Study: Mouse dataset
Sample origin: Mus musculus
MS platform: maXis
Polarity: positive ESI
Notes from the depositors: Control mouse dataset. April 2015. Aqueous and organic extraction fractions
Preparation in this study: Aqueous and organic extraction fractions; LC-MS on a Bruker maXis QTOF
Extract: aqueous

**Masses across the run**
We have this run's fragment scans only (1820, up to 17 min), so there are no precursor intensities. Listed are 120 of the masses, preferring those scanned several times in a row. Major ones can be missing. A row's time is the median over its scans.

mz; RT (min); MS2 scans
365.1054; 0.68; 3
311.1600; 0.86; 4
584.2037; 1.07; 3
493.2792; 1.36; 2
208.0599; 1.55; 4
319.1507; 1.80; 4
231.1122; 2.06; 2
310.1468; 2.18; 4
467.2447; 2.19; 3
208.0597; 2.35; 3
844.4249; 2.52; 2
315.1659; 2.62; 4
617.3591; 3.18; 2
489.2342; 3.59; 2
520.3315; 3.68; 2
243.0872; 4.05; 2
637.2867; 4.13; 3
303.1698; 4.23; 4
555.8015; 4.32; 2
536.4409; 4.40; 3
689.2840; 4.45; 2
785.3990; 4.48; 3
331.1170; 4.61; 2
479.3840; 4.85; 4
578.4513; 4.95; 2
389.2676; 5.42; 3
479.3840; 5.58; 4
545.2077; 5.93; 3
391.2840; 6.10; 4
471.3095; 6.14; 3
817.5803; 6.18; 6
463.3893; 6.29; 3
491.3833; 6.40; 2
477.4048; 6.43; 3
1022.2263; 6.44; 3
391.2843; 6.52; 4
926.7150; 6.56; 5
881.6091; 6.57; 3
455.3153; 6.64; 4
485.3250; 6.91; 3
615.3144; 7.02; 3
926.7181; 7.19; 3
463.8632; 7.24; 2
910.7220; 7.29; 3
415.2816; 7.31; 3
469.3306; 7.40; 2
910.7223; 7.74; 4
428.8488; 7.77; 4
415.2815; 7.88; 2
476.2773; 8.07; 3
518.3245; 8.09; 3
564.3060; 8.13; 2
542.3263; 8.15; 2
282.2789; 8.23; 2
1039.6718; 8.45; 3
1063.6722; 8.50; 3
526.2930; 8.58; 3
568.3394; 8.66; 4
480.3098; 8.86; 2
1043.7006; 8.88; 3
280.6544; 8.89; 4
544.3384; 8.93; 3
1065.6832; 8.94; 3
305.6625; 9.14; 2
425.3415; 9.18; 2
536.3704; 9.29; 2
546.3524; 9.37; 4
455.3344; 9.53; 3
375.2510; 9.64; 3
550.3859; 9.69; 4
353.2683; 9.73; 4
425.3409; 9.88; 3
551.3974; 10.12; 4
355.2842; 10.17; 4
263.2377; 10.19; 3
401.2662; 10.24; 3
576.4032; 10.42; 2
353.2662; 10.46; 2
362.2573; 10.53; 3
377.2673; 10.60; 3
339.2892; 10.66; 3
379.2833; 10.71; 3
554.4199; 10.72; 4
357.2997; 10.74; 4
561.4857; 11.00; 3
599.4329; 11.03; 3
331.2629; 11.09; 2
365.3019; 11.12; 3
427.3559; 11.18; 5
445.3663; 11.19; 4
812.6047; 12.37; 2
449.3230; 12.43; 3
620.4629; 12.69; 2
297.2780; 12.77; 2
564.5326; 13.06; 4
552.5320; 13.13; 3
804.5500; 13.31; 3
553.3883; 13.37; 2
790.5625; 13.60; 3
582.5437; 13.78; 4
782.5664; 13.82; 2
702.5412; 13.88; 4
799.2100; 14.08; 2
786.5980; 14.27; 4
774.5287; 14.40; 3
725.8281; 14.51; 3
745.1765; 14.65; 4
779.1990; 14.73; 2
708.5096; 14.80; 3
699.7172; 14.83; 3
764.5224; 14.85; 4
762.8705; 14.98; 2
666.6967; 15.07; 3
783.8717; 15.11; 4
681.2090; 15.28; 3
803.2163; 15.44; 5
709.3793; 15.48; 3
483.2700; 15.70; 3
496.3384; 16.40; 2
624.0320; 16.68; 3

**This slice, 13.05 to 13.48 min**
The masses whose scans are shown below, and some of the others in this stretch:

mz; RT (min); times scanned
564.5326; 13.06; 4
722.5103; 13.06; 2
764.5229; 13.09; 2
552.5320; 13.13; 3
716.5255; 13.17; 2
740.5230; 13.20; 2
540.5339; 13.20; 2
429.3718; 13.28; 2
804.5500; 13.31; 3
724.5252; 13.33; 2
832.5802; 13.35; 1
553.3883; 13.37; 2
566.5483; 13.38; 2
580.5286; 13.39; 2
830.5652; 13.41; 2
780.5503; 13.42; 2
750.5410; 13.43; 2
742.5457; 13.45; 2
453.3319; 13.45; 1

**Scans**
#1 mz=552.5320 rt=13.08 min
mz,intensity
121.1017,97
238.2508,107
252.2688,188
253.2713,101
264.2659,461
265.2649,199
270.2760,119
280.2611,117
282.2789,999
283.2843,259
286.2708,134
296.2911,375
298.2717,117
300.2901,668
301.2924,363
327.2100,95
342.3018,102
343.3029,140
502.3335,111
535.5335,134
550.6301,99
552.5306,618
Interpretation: ceramide; Cer 18:1;O2/17:0; C35H69NO3; [M+H]+.

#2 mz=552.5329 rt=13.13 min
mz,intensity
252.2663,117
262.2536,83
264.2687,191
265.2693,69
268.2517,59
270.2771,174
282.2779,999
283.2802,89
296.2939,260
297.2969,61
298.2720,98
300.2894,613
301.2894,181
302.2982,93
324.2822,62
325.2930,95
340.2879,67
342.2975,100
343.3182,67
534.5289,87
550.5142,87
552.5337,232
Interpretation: Assigned product ions: 300.2894 C18H38NO2+, 296.2939 C19H38NO+, 282.2779 C18H36NO+, 264.2687 C18H34N+. Likely the lipid Cer 35:1;O2 (C35H69NO3, [M+H]+).

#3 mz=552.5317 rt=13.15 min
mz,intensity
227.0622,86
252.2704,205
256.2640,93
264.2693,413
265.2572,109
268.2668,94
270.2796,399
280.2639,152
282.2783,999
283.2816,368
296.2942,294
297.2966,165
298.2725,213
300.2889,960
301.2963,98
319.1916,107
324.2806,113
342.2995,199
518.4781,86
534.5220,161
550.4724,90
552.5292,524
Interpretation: Assigned ions: 300.2889 C18H38NO2+, 282.2783 C18H36NO+, 270.2796 C17H36NO+. Lipid: Cer 18:1;O2/17:0 (C35H69NO3, [M+H]+).

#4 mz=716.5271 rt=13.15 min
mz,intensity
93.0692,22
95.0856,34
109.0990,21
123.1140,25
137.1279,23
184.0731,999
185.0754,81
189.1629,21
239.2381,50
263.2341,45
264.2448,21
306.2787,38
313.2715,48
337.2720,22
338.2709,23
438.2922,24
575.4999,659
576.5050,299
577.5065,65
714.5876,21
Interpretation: C39H75NO8P+; most likely C39H74NO8P as [M+H]+. No structure assigned.

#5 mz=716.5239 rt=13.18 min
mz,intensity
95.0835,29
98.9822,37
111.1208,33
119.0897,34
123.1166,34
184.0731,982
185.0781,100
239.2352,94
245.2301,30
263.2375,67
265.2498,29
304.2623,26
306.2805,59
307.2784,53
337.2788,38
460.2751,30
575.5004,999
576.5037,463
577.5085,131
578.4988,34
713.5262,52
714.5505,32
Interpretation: Assigned product ions: 575.5004 C37H67O4+, 184.0731 C5H15NO4P+. Composition C39H75NO8P+; not identified further.

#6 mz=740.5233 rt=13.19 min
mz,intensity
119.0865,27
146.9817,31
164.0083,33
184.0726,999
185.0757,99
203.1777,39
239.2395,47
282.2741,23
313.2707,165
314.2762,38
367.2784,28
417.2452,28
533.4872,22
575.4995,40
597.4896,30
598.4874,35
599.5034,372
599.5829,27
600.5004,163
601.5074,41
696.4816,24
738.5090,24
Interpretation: Peaks explained: 599.5034 C39H67O4+, 575.4995 C37H67O4+, 313.2707 C19H37O3+, 184.0726 C5H15NO4P+. Composition C41H75NO8P+; not identified further.

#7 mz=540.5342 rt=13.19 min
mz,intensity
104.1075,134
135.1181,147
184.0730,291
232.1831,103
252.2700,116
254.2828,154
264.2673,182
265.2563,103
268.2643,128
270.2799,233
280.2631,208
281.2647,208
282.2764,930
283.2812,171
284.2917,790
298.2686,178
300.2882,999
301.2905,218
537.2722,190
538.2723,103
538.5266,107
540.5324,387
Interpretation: Assigned ions: 300.2882 C18H38NO2+, 282.2764 C18H36NO+, 280.2631 C18H34NO+, 264.2673 C18H34N+. Tentative composition C34H70NO3+.

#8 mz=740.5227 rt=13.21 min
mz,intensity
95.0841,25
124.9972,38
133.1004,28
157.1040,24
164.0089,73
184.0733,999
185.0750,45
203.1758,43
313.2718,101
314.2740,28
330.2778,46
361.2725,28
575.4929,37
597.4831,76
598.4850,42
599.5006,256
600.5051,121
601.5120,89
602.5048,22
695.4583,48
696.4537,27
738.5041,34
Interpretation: Fragments: 695.4583 C39H68O8P+, 599.5006 C39H67O4+, 313.2718 C19H37O3+, 184.0733 C5H15NO4P+. Composition C41H75NO8P+; not identified further.

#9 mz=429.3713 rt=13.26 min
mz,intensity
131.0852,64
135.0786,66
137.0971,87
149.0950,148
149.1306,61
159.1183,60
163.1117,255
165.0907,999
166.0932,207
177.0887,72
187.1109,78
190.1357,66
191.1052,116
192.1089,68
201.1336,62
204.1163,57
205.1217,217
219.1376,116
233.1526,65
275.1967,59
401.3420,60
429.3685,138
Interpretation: Assigned product ions: 219.1376 C14H19O2+, 205.1217 C13H17O2+, 191.1052 C12H15O2+, 165.0907 C10H13O2+, 163.1117 C11H15O+, 149.0950 C10H13O+. Composition C29H49O2+; not identified further.

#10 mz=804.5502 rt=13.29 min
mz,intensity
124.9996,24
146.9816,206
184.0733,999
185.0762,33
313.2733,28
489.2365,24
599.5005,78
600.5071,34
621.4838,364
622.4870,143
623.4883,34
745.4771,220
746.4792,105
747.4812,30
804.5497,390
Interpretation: Peaks explained: 745.4771 C41H71NaO8P+, 146.9816 C2H5NaO4P+. Composition C44H80NNaO8P+; not identified further. Likely class: Glycerophospholipids.

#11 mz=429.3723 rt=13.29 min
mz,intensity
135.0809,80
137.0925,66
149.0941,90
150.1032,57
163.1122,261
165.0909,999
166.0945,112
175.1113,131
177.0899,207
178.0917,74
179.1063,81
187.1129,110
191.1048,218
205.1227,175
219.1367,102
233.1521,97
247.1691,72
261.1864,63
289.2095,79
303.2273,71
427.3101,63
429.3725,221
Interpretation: Assigned ions: 219.1367 C14H19O2+, 205.1227 C13H17O2+, 191.1048 C12H15O2+, 177.0899 C11H13O2+, 175.1113 C12H15O+, 165.0909 C10H13O2+. C29H49O2+; most likely C29H48O2 as [M+H]+. No structure assigned.

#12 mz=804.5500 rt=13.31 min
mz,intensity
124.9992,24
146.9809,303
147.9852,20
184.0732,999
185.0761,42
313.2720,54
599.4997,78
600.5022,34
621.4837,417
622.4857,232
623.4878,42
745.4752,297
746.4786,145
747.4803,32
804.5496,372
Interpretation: Assigned ions: 745.4752 C41H71NaO8P+, 313.2720 C19H37O3+, 146.9809 C2H5NaO4P+. Composition C44H80NNaO8P+; not identified further. Likely class: Glycerophospholipids.

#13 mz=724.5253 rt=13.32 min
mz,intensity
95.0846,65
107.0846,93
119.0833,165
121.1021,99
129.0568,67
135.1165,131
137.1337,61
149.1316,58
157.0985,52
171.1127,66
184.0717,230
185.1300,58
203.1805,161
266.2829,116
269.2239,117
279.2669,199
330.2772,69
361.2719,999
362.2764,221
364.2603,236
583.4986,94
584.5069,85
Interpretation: Assigned ions: 361.2719 C23H37O3+, 184.0717 C5H15NO4P+. Composition C41H75NO7P+; not identified further.

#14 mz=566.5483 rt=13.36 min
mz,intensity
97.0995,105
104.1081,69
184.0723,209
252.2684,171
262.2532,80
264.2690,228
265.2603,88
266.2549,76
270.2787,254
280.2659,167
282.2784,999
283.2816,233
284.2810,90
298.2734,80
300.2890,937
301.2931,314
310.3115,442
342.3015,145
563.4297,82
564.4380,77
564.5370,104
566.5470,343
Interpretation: Peaks explained: 300.2890 C18H38NO2+, 282.2784 C18H36NO+, 270.2787 C17H36NO+, 264.2690 C18H34N+, 262.2532 C18H32N+, 252.2684 C17H34N+. Tentative composition C36H72NO3+.

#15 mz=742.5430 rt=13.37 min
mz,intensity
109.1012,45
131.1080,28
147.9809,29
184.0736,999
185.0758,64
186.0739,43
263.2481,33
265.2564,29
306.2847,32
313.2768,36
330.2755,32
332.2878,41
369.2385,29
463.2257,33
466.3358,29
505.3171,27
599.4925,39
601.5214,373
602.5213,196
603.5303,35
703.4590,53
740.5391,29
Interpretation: Assigned ions: 602.5213 C35H73NO4P+, 184.0736 C5H15NO4P+. Composition C41H77NO8P+; not identified further. Likely class: Glycerophospholipids.

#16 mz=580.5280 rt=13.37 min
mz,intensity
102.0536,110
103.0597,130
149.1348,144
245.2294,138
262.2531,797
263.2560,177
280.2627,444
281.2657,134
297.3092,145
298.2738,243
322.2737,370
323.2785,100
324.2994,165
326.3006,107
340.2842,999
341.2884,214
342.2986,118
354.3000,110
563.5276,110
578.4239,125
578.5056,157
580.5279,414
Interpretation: Peaks explained: 340.2842 C20H38NO3+, 280.2627 C18H34NO+, 262.2531 C18H32N+. Tentative composition C36H70NO4+.

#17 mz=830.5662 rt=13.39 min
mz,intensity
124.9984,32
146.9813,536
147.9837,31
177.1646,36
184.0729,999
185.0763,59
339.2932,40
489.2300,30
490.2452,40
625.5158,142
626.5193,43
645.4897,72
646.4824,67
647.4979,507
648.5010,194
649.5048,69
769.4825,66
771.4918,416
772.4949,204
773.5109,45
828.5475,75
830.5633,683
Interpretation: Peaks explained: 771.4918 C43H73NaO8P+, 146.9813 C2H5NaO4P+. Composition C46H82NNaO8P+; not identified further.

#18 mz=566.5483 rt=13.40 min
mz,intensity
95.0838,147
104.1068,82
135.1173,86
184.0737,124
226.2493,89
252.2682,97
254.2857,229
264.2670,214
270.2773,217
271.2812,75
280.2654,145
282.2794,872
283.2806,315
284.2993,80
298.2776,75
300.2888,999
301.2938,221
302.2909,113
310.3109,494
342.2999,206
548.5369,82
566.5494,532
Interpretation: Assigned product ions: 310.3109 C20H40NO+, 300.2888 C18H38NO2+, 282.2794 C18H36NO+. Tentative composition C36H72NO3+.

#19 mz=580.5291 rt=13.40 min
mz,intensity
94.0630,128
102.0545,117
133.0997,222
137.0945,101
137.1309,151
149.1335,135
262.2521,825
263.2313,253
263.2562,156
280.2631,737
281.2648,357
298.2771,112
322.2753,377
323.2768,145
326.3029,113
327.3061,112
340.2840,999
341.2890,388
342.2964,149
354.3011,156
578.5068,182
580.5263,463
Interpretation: Assigned ions: 340.2840 C20H38NO3+, 280.2631 C18H34NO+, 262.2521 C18H32N+. Tentative composition C36H70NO4+.

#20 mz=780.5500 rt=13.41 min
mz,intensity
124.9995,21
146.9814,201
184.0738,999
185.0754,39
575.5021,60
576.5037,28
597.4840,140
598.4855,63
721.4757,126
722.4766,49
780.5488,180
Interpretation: Peaks explained: 721.4757 C39H71NaO8P+, 146.9814 C2H5NaO4P+. Tentative composition C42H80NNaO8P+.

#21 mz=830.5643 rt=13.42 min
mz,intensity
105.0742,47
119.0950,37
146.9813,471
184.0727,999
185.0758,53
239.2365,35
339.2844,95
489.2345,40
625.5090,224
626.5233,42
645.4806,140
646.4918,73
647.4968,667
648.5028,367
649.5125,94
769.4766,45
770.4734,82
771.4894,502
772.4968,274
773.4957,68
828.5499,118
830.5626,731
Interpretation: Peaks explained: 771.4894 C43H73NaO8P+, 146.9813 C2H5NaO4P+. Composition C46H82NNaO8P+; not identified further.

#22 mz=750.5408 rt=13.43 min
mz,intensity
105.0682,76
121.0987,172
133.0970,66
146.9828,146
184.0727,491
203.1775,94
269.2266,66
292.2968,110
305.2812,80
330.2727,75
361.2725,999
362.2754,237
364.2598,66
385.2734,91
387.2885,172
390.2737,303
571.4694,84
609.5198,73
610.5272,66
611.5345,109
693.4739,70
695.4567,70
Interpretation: Assigned ions: 390.2737 C20H41NO4P+, 387.2885 C25H39O3+, 361.2725 C23H37O3+, 184.0727 C5H15NO4P+. Composition C43H77NO7P+; not identified further. Likely class: Glycerophospholipids.

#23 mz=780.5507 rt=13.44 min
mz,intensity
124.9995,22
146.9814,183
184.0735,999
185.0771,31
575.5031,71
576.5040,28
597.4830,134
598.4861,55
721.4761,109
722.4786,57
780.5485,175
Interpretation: Assigned ions: 721.4761 C39H71NaO8P+, 146.9814 C2H5NaO4P+. Tentative composition C42H80NNaO8P+.

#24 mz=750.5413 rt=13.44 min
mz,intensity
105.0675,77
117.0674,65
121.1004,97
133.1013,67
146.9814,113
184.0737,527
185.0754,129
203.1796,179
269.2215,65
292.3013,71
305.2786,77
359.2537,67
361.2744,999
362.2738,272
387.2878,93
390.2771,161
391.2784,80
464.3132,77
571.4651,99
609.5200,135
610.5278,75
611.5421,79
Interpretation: Assigned ions: 203.1796 C15H23+, 184.0737 C5H15NO4P+. Composition C43H77NO7P+; not identified further.

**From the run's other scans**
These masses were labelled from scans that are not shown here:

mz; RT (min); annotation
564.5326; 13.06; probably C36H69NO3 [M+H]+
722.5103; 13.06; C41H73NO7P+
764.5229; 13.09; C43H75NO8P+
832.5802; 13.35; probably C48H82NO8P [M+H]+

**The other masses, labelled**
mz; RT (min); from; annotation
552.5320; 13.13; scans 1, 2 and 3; Cer 18:1;O2/17:0, C35H69NO3 [M+H]+
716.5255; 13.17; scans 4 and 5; probably C39H74NO8P [M+H]+
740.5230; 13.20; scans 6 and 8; C41H75NO8P+
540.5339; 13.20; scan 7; tentatively C34H70NO3+
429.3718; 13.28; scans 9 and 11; probably C29H48O2 [M+H]+
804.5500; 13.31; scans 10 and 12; C44H80NNaO8P+
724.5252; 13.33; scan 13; C41H75NO7P+
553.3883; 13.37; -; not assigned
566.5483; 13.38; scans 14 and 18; tentatively C36H72NO3+
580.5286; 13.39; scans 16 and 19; tentatively C36H70NO4+
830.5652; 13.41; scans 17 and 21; C46H82NNaO8P+
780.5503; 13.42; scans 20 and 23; tentatively C42H80NNaO8P+
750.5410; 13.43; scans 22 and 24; C43H77NO7P+
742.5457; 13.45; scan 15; C41H77NO8P+
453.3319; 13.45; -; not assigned